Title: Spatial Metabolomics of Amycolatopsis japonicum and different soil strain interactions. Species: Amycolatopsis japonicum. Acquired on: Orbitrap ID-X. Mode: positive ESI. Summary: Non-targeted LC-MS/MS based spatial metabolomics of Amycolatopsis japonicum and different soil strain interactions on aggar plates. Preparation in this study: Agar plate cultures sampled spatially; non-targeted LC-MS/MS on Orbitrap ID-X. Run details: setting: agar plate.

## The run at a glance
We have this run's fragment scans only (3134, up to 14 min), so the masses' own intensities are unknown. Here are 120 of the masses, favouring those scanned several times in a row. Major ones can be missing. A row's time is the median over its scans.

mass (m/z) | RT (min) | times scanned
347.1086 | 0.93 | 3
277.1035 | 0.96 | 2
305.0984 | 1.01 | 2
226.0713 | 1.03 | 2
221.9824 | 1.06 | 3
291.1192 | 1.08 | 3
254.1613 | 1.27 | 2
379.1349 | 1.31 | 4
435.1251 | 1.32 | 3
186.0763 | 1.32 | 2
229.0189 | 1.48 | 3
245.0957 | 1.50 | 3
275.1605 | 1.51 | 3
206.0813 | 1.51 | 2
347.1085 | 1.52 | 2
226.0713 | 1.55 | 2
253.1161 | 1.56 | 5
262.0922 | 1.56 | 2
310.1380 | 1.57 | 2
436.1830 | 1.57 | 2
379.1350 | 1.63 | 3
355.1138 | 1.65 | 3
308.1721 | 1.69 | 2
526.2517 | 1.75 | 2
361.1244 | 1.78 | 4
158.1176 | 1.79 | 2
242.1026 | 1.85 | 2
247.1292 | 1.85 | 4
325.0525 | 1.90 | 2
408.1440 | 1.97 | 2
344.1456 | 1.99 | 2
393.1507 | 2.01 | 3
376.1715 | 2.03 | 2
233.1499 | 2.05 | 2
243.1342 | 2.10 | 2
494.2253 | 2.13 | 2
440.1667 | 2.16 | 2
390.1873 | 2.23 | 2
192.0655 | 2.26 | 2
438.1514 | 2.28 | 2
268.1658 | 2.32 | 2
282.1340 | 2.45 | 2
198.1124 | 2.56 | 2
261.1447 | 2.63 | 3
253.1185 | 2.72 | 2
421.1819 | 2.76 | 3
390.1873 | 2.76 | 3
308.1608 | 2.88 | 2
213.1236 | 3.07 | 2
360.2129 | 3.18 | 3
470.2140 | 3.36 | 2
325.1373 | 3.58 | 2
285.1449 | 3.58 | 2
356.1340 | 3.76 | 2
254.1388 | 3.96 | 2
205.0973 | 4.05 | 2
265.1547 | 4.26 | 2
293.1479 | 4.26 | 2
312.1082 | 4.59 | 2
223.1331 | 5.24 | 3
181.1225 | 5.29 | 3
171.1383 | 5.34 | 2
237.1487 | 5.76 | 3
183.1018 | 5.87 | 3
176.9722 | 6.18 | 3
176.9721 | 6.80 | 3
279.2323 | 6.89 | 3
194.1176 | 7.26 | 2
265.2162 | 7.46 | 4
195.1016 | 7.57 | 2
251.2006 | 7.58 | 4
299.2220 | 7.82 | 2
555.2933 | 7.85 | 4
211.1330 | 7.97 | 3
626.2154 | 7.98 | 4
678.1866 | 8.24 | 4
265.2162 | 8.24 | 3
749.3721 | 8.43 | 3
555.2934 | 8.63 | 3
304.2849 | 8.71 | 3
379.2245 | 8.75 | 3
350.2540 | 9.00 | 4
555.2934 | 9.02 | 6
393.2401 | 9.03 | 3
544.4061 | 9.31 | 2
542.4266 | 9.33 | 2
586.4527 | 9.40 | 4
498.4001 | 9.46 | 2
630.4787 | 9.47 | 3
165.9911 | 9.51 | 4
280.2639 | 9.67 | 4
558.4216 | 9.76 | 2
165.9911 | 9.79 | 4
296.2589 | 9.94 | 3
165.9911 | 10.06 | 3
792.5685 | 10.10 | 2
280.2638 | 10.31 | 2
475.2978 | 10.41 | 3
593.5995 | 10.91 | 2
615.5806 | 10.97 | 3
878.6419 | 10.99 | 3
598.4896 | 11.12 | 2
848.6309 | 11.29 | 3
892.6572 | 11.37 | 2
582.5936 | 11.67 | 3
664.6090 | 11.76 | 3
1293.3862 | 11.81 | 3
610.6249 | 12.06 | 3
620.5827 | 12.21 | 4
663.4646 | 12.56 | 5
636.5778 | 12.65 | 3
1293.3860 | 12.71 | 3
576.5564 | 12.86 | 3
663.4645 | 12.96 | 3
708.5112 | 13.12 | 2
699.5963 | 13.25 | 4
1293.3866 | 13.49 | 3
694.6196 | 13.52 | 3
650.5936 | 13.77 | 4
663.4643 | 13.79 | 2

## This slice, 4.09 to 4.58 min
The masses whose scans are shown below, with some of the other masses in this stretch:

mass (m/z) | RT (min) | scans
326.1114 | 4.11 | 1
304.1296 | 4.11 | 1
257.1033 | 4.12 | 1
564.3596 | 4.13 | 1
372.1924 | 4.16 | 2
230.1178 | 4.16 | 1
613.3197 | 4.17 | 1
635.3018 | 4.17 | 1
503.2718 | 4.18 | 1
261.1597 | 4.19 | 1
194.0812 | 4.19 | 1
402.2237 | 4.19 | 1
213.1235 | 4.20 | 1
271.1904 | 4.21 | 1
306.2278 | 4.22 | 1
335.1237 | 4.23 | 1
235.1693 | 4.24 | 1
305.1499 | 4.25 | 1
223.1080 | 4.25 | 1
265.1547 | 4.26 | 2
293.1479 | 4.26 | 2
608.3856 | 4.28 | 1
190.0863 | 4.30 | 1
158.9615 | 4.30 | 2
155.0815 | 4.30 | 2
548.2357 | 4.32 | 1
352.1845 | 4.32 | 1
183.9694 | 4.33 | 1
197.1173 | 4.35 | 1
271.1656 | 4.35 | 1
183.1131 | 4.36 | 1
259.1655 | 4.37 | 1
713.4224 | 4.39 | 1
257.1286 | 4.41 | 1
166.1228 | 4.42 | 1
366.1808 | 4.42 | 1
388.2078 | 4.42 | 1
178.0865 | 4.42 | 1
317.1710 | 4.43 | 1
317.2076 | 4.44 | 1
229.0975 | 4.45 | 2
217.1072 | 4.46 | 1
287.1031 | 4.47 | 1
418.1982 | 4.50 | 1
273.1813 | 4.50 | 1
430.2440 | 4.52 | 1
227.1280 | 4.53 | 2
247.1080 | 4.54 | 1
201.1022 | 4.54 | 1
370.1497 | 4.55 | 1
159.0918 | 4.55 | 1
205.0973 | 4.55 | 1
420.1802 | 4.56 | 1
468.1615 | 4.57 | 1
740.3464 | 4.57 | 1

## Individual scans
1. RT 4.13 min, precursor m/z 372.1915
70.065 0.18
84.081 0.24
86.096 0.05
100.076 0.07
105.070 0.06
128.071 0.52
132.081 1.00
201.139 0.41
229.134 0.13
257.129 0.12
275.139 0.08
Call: C20H26N3O4+; most likely C20H25N3O4 as [M+H]+. No structure assigned. (p = 0.73).
Peaks: m/z 275.139 C15H19N2O3+; m/z 257.129 C15H17N2O2+; m/z 229.134 C14H17N2O+; m/z 201.139 C13H17N2+; m/z 132.081 C9H10N+; m/z 128.071 C6H10NO2+; m/z 105.070 C8H9+; m/z 100.076 C5H10NO+; m/z 86.096 C5H12N+; m/z 84.081 C5H10N+; m/z 70.065 C4H8N+

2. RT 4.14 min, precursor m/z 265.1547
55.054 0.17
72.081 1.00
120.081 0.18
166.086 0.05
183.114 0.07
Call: Likely Valylphenylalanine, CC(C)C(N)C(=O)NC(Cc1ccccc1)C(=O)O or a close isomer (C14H20N2O3, [M+H]+). (p = 0.76). Class: Carboxylic acids and derivatives.
Peaks: m/z 183.114 C9H15N2O2+; m/z 166.086 C9H12NO2+; m/z 120.081 C8H10N+; m/z 72.081 C4H10N+; m/z 55.054 C4H7+

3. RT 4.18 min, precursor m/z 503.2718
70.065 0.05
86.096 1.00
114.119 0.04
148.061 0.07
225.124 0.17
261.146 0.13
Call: [M+H]+ of C22H38N4O9; a weak lead is CC(C)CC(N)C(=O)NC(CCC(=O)O)C(=O)NC(CCC(=O)O)C(=O)NC(CC(C)C)C(=O)O or something close to it. (p = 0.51). Class: Polypeptides. This scan alone may not settle the call.
Structure candidates for C22H38N4O9 [M+H]+, most likely first: CC(C)CC(N)C(=O)NC(CCC(=O)O)C(=O)NC(CCC(=O)O)C(=O)NC(CC(C)C)C(=O)O: 0.27; other: 0.73
Peaks: m/z 225.124 C11H17N2O3+; m/z 148.061 C5H10NO4+; m/z 86.096 C5H12N+; m/z 70.065 C4H8N+

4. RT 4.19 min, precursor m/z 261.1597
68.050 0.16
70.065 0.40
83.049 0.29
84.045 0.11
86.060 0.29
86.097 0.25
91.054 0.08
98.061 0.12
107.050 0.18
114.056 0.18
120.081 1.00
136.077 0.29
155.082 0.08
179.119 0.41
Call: Best ion formula, uncertain: C15H21N2O2+. (p = 0.67).
Peaks: m/z 155.082 C7H11N2O2+; m/z 120.081 C8H10N+; m/z 114.056 C5H8NO2+; m/z 107.050 C7H7O+; m/z 98.061 C5H8NO+; m/z 91.054 C7H7+; m/z 86.097 C5H12N+; m/z 86.060 C4H8NO+; m/z 84.045 C4H6NO+; m/z 83.049 C5H7O+; m/z 70.065 C4H8N+; m/z 68.050 C4H6N+

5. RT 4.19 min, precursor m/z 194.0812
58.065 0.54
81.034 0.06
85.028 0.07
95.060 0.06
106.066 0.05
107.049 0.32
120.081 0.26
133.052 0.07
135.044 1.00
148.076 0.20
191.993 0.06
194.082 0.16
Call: [M+H]+ of C10H11NO3; best candidate, uncertain: Phenylacetylglycine, O=C(O)CNC(=O)Cc1ccccc1. (p = 0.57).
Structure candidates for C10H11NO3 [M+H]+, most likely first: Phenylacetylglycine, O=C(O)CNC(=O)Cc1ccccc1: 0.57; N-Formyl-phenylalanine, O=CNC(Cc1ccccc1)C(=O)O: 0.08; other: 0.35
Peaks: m/z 194.082 C10H12NO3+ (precursor); m/z 148.076 C9H10NO+; m/z 135.044 C8H7O2+; m/z 120.081 C8H10N+; m/z 107.049 C7H7O+; m/z 106.066 C7H8N+; m/z 85.028 C4H5O2+; m/z 81.034 C5H5O+; m/z 58.065 C3H8N+

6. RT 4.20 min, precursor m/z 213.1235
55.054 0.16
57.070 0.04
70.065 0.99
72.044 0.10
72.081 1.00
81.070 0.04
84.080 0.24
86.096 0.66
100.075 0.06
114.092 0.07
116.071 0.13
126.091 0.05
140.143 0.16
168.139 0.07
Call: C10H17N2O3+; most likely C10H16N2O3 as [M+H]+. No structure assigned. (p = 0.74).
Structure candidates for C10H16N2O3 [M+H]+, most likely first: Pro-Pro, O=C(O)C1CCCN1C(=O)C1CCCN1: 0.37; other: 0.63
Peaks: m/z 126.091 C7H12NO+; m/z 116.071 C5H10NO2+; m/z 114.092 C6H12NO+; m/z 100.075 C5H10NO+; m/z 86.096 C5H12N+; m/z 84.080 C5H10N+; m/z 81.070 C6H9+; m/z 72.081 C4H10N+; m/z 72.044 C3H6NO+; m/z 70.065 C4H8N+; m/z 57.070 C4H9+; m/z 55.054 C4H7+

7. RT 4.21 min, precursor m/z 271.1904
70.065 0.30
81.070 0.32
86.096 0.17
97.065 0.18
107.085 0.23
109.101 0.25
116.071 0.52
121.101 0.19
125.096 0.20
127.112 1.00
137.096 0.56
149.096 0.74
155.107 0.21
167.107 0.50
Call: Fragments with one fitting formula: 155.107 C9H15O2+, 137.096 C9H13O+, 127.112 C8H15O+, 125.096 C8H13O+, 121.101 C9H13+, 109.101 C8H13+, 107.085 C8H11+, 97.065 C6H9O+, 86.096 C5H12N+, 81.070 C6H9+, 70.065 C4H8N+. Possible markers: 86.096 (leucine or isoleucine immonium), 70.065 (proline immonium). Formula: undetermined. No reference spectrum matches.

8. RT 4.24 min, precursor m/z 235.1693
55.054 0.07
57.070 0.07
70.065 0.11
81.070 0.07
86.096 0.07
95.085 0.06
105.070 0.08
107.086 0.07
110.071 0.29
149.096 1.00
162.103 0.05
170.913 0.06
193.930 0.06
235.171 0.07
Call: Fragments with one fitting formula: 162.103 C9H12N3+, 149.096 C10H13O+, 107.086 C8H11+, 105.070 C8H9+, 86.096 C5H12N+, 81.070 C6H9+, 70.065 C4H8N+, 57.070 C4H9+, 55.054 C4H7+. Formula: undetermined. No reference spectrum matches.

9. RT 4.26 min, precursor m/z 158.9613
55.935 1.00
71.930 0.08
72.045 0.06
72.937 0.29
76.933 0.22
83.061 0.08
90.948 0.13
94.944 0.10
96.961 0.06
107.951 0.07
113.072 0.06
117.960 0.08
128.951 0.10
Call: Reads as salt cluster ion. (p = 0.80)

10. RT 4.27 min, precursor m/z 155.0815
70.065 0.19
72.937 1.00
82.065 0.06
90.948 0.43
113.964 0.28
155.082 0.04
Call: Best ion formula, uncertain: C7H11N2O2+. Some main peaks are unassigned, so the spectrum may be mixed.

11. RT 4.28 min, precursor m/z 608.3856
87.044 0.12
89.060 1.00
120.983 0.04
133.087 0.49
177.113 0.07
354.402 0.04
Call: Best structure, with high confidence: HO-PEG13-OH, OCCOCCOCCOCCOCCOCCOCCOCCOCCOCCOCCOCCOCCO (C26H54O14, [M+NH4]+). (p = 0.96).
Structure candidates for C26H54O14 [M+NH4]+, most likely first: HO-PEG13-OH, OCCOCCOCCOCCOCCOCCOCCOCCOCCOCCOCCOCCOCCO: 0.96; other: 0.04
Peaks: m/z 133.087 C6H13O3+ (piece *CCOCCOCCO); m/z 89.060 C4H9O2+ (piece *CCOCCO); m/z 87.044 C4H7O2+

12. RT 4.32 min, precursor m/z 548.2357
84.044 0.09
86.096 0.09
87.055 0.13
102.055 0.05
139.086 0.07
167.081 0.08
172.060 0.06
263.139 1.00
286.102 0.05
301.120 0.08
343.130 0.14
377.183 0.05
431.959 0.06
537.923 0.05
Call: Fragments with one fitting formula: 172.060 C7H10NO4+, 87.055 C3H7N2O+, 86.096 C5H12N+, 84.044 C4H6NO+. Tentative formulas, best first: C25H34N5O9+, score 0.10. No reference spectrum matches.

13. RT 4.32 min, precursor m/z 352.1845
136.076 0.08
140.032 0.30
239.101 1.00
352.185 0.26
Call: Best ion formula, uncertain: C15H27N3NaO5+. (p = 0.83).
Peaks: m/z 352.185 C15H27N3NaO5+ (precursor); m/z 239.101 C9H16N2NaO4+; m/z 140.032 C4H7NNaO3+; m/z 136.076 C8H10NO+

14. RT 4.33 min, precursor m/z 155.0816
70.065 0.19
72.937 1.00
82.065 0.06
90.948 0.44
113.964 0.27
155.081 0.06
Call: Best ion formula, uncertain: C7H11N2O2+. Some main peaks are unassigned, so the spectrum may be mixed.

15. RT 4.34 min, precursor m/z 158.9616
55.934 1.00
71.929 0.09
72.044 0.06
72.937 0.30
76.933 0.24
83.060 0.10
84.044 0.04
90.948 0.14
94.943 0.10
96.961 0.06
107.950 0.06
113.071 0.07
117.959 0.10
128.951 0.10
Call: Reads as salt cluster ion. (p = 0.80)

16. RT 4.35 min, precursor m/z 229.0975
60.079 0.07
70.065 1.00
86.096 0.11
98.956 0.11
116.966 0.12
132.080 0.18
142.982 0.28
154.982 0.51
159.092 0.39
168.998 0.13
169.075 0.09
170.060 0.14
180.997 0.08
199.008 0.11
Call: The ion is C13H13N2O2+. This scan alone may not settle the call. (p = 0.98).
Peaks: m/z 170.060 C11H8NO+; m/z 169.075 C11H9N2+; m/z 159.092 C10H11N2+; m/z 132.080 C9H10N+; m/z 70.065 C4H8N+

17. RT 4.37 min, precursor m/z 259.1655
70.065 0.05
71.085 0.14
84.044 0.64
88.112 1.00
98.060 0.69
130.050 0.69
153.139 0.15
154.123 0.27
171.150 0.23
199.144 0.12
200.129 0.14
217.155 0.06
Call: C12H23N2O4+; most likely C12H22N2O4 as [M+H]+. No structure assigned. (p = 0.99). Class: Carboxylic acids and derivatives.
Structure candidates for C12H22N2O4 [M+H]+, most likely first: CCCCCNC(=O)CCC(NC(C)=O)C(=O)O (in silico): 0.09; CC(=O)NC(CCC(=O)NCCC(C)C)C(=O)O (in silico): 0.04; other: 0.87
Peaks: m/z 217.155 C10H21N2O3+; m/z 200.129 C10H18NO3+; m/z 199.144 C10H19N2O2+; m/z 171.150 C9H19N2O+; m/z 154.123 C9H16NO+; m/z 153.139 C9H17N2+; m/z 130.050 C5H8NO3+; m/z 98.060 C5H8NO+; m/z 88.112 C5H14N+; m/z 84.044 C4H6NO+; m/z 71.085 C5H11+; m/z 70.065 C4H8N+

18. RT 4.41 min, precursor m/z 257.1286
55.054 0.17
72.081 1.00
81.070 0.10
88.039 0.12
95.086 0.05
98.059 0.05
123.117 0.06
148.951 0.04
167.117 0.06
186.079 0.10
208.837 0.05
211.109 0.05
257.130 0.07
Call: Best ion formula, uncertain: C15H17N2O2+. (p = 0.87).
Peaks: m/z 257.130 C15H17N2O2+ (precursor); m/z 98.059 C5H8NO+; m/z 95.086 C7H11+; m/z 88.039 C3H6NO2+; m/z 81.070 C6H9+; m/z 72.081 C4H10N+; m/z 55.054 C4H7+

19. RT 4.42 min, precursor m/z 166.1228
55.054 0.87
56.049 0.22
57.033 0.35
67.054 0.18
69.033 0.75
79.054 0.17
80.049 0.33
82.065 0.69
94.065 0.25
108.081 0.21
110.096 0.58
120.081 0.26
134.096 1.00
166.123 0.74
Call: The ion is C10H16NO+. (p = 0.97).
Peaks: m/z 166.123 C10H16NO+ (precursor); m/z 134.096 C9H12N+; m/z 120.081 C8H10N+; m/z 110.096 C7H12N+; m/z 108.081 C7H10N+; m/z 94.065 C6H8N+; m/z 82.065 C5H8N+; m/z 80.049 C5H6N+; m/z 79.054 C6H7+; m/z 69.033 C4H5O+; m/z 67.054 C5H7+; m/z 57.033 C3H5O+; m/z 56.049 C3H6N+; m/z 55.054 C4H7+

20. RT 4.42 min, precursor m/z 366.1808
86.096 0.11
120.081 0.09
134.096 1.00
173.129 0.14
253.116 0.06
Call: Fragments with one fitting formula: 173.129 C8H17N2O2+, 134.096 C9H12N+, 120.081 C8H10N+, 86.096 C5H12N+. Tentative formulas, best first: C21H24N3O3+, score 0.22. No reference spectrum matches.

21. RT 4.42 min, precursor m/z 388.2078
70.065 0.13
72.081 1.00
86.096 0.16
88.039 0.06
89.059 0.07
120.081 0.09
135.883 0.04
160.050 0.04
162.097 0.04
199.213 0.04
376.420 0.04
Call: Tentative formulas, best first: C17H30N3O7+, score 0.72. The first would be C17H29N3O7 as [M+H]+. If C17H30N3O7+: peaks explained: 160.050 C8H6N3O+, 120.081 C8H10N+, 89.059 C4H9O2+, 88.039 C3H6NO2+, 86.096 C5H12N+, 72.081 C4H10N+, 70.065 C4H8N+. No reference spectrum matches.

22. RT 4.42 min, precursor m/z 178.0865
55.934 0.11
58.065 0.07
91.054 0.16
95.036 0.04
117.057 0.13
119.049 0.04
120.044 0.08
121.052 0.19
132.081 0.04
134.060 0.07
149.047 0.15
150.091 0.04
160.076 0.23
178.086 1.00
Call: The ion is C10H12NO2+. (p = 0.99).
Peaks: m/z 178.086 C10H12NO2+ (precursor); m/z 160.076 C10H10NO+; m/z 150.091 C9H12NO+; m/z 149.047 C8H7NO2+•; m/z 134.060 C8H8NO+; m/z 132.081 C9H10N+; m/z 121.052 C7H7NO+•; m/z 120.044 C7H6NO+; m/z 119.049 C8H7O+; m/z 117.057 C8H7N+•; m/z 95.036 C5H5NO+•; m/z 91.054 C7H7+; m/z 58.065 C3H8N+

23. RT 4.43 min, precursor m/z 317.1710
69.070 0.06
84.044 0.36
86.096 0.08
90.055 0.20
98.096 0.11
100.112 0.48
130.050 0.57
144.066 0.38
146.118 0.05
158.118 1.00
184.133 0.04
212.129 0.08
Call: C14H25N2O6+; most likely C14H24N2O6 as [M+H]+. No structure assigned. (p = 0.97).
Structure candidates for C14H24N2O6 [M+H]+, most likely first: CCCCCC(NC(=O)CCC(NC(C)=O)C(=O)O)C(=O)O (in silico): 0.10; other: 0.90
Peaks: m/z 212.129 C11H18NO3+; m/z 184.133 C10H18NO2+; m/z 158.118 C8H16NO2+; m/z 146.118 C7H16NO2+; m/z 144.066 C6H10NO3+; m/z 130.050 C5H8NO3+; m/z 100.112 C6H14N+; m/z 98.096 C6H12N+; m/z 90.055 C3H8NO2+; m/z 86.096 C5H12N+; m/z 84.044 C4H6NO+; m/z 69.070 C5H9+

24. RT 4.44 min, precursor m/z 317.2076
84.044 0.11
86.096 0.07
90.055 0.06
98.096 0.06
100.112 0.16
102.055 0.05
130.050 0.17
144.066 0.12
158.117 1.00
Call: C15H29N2O5+; most likely C15H28N2O5 as [M+H]+. No structure assigned. (p = 0.91). Class: Carboxylic acids and derivatives.
Peaks: m/z 158.117 C8H16NO2+; m/z 144.066 C6H10NO3+; m/z 130.050 C5H8NO3+; m/z 102.055 C4H8NO2+; m/z 100.112 C6H14N+; m/z 98.096 C6H12N+; m/z 90.055 C3H8NO2+; m/z 86.096 C5H12N+; m/z 84.044 C4H6NO+

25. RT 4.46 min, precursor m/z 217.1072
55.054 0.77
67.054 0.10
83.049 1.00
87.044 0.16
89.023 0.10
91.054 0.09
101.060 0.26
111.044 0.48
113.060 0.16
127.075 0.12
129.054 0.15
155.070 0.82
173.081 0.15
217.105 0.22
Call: C10H17O5+; most likely C10H16O5 as [M+H]+. No structure assigned. (p = 0.88).
Peaks: m/z 217.105 C10H17O5+ (precursor); m/z 173.081 C8H13O4+; m/z 155.070 C8H11O3+; m/z 129.054 C6H9O3+; m/z 127.075 C7H11O2+; m/z 113.060 C6H9O2+; m/z 111.044 C6H7O2+; m/z 101.060 C5H9O2+; m/z 91.054 C7H7+; m/z 89.023 C3H5O3+; m/z 87.044 C4H7O2+; m/z 83.049 C5H7O+; m/z 67.054 C5H7+; m/z 55.054 C4H7+

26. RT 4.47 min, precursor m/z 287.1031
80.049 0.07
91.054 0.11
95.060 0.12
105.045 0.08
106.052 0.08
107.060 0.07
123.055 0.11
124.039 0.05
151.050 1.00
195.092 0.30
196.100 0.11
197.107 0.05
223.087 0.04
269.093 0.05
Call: The ion is C15H15N2O4+. (p = 1.00).
Peaks: m/z 269.093 C15H13N2O3+; m/z 223.087 C14H11N2O+; m/z 197.107 C13H13N2+; m/z 196.100 C13H12N2+•; m/z 195.092 C13H11N2+; m/z 151.050 C7H7N2O2+; m/z 124.039 C6H6NO2+; m/z 123.055 C6H7N2O+; m/z 107.060 C6H7N2+; m/z 105.045 C6H5N2+; m/z 95.060 C5H7N2+; m/z 91.054 C7H7+; m/z 80.049 C5H6N+

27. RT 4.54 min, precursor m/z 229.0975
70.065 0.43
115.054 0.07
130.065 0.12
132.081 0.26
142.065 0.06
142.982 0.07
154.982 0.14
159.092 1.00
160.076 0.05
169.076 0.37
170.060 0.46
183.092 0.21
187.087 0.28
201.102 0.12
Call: The ion is C13H13N2O2+. (p = 1.00). Class: Carboxylic acids and derivatives.
Peaks: m/z 201.102 C12H13N2O+; m/z 187.087 C11H11N2O+; m/z 183.092 C12H11N2+; m/z 170.060 C11H8NO+; m/z 169.076 C11H9N2+; m/z 160.076 C10H10NO+; m/z 159.092 C10H11N2+; m/z 142.065 C10H8N+; m/z 132.081 C9H10N+; m/z 130.065 C9H8N+; m/z 115.054 C9H7+; m/z 70.065 C4H8N+

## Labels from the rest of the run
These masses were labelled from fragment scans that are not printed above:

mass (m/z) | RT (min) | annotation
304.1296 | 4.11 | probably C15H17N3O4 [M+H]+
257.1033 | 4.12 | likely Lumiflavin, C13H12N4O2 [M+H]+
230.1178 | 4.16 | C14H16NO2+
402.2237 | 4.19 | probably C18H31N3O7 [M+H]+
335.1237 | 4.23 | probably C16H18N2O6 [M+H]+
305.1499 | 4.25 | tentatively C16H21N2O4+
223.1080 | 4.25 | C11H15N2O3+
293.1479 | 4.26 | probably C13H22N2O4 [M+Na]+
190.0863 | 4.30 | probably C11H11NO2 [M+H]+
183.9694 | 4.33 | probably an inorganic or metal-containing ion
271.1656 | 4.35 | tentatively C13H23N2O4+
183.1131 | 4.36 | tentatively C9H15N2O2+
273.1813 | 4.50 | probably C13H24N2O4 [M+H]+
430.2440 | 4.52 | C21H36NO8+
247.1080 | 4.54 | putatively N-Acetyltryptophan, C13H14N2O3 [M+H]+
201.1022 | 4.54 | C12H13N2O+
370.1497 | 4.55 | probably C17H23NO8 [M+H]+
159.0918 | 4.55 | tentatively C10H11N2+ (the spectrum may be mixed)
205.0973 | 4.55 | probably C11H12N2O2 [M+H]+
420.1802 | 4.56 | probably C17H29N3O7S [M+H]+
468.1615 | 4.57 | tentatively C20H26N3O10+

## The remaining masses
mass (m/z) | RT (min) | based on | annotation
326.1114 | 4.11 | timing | probably [M+Na]+ of the molecule that gives 304.1296 (C15H17N3O4)
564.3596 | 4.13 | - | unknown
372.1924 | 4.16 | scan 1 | probably C20H25N3O4 [M+H]+
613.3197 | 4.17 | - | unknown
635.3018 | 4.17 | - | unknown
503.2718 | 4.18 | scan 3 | tentatively CC(C)CC(N)C(=O)NC(CCC(=O)O)C(=O)NC(CCC(=O)O)C(=O)NC(CC(C)C)C(=O)O or an isomer, C22H38N4O9 [M+H]+
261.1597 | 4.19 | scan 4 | tentatively C15H21N2O2+
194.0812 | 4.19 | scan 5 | tentatively Phenylacetylglycine, C10H11NO3 [M+H]+
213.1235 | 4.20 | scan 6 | probably C10H16N2O3 [M+H]+
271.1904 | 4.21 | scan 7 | unknown
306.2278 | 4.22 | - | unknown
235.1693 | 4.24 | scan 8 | unknown
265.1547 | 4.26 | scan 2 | likely Valylphenylalanine or an isomer, C14H20N2O3 [M+H]+
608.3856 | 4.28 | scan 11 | HO-PEG13-OH, C26H54O14 [M+NH4]+, usually a lab contaminant
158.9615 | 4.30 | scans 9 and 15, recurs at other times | probably a salt cluster ion (perhaps background, or a peak's tail)
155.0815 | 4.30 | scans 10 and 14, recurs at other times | tentatively C7H11N2O2+ (the spectrum may be mixed) (perhaps background, or a peak's tail)
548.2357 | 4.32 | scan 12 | unknown
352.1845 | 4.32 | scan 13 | tentatively C15H27N3NaO5+
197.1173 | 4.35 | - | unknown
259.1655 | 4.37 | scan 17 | probably C12H22N2O4 [M+H]+
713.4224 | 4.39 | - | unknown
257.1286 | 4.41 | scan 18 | tentatively C15H17N2O2+
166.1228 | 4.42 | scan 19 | C10H16NO+
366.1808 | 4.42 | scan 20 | unknown
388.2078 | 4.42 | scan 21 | unknown
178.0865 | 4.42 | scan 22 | C10H12NO2+
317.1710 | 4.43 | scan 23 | probably C14H24N2O6 [M+H]+
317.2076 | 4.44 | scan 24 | probably C15H28N2O5 [M+H]+
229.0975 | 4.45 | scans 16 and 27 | probably C13H13N2O2+
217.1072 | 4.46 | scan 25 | probably C10H16O5 [M+H]+
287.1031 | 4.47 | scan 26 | C15H15N2O4+
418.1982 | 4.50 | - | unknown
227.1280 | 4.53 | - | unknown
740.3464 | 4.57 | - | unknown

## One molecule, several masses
- At 4.11 min, 2 masses probably come from one molecule, C15H17N3O4: 304.1296 [M+H]+ and 326.1114 [M+Na]+.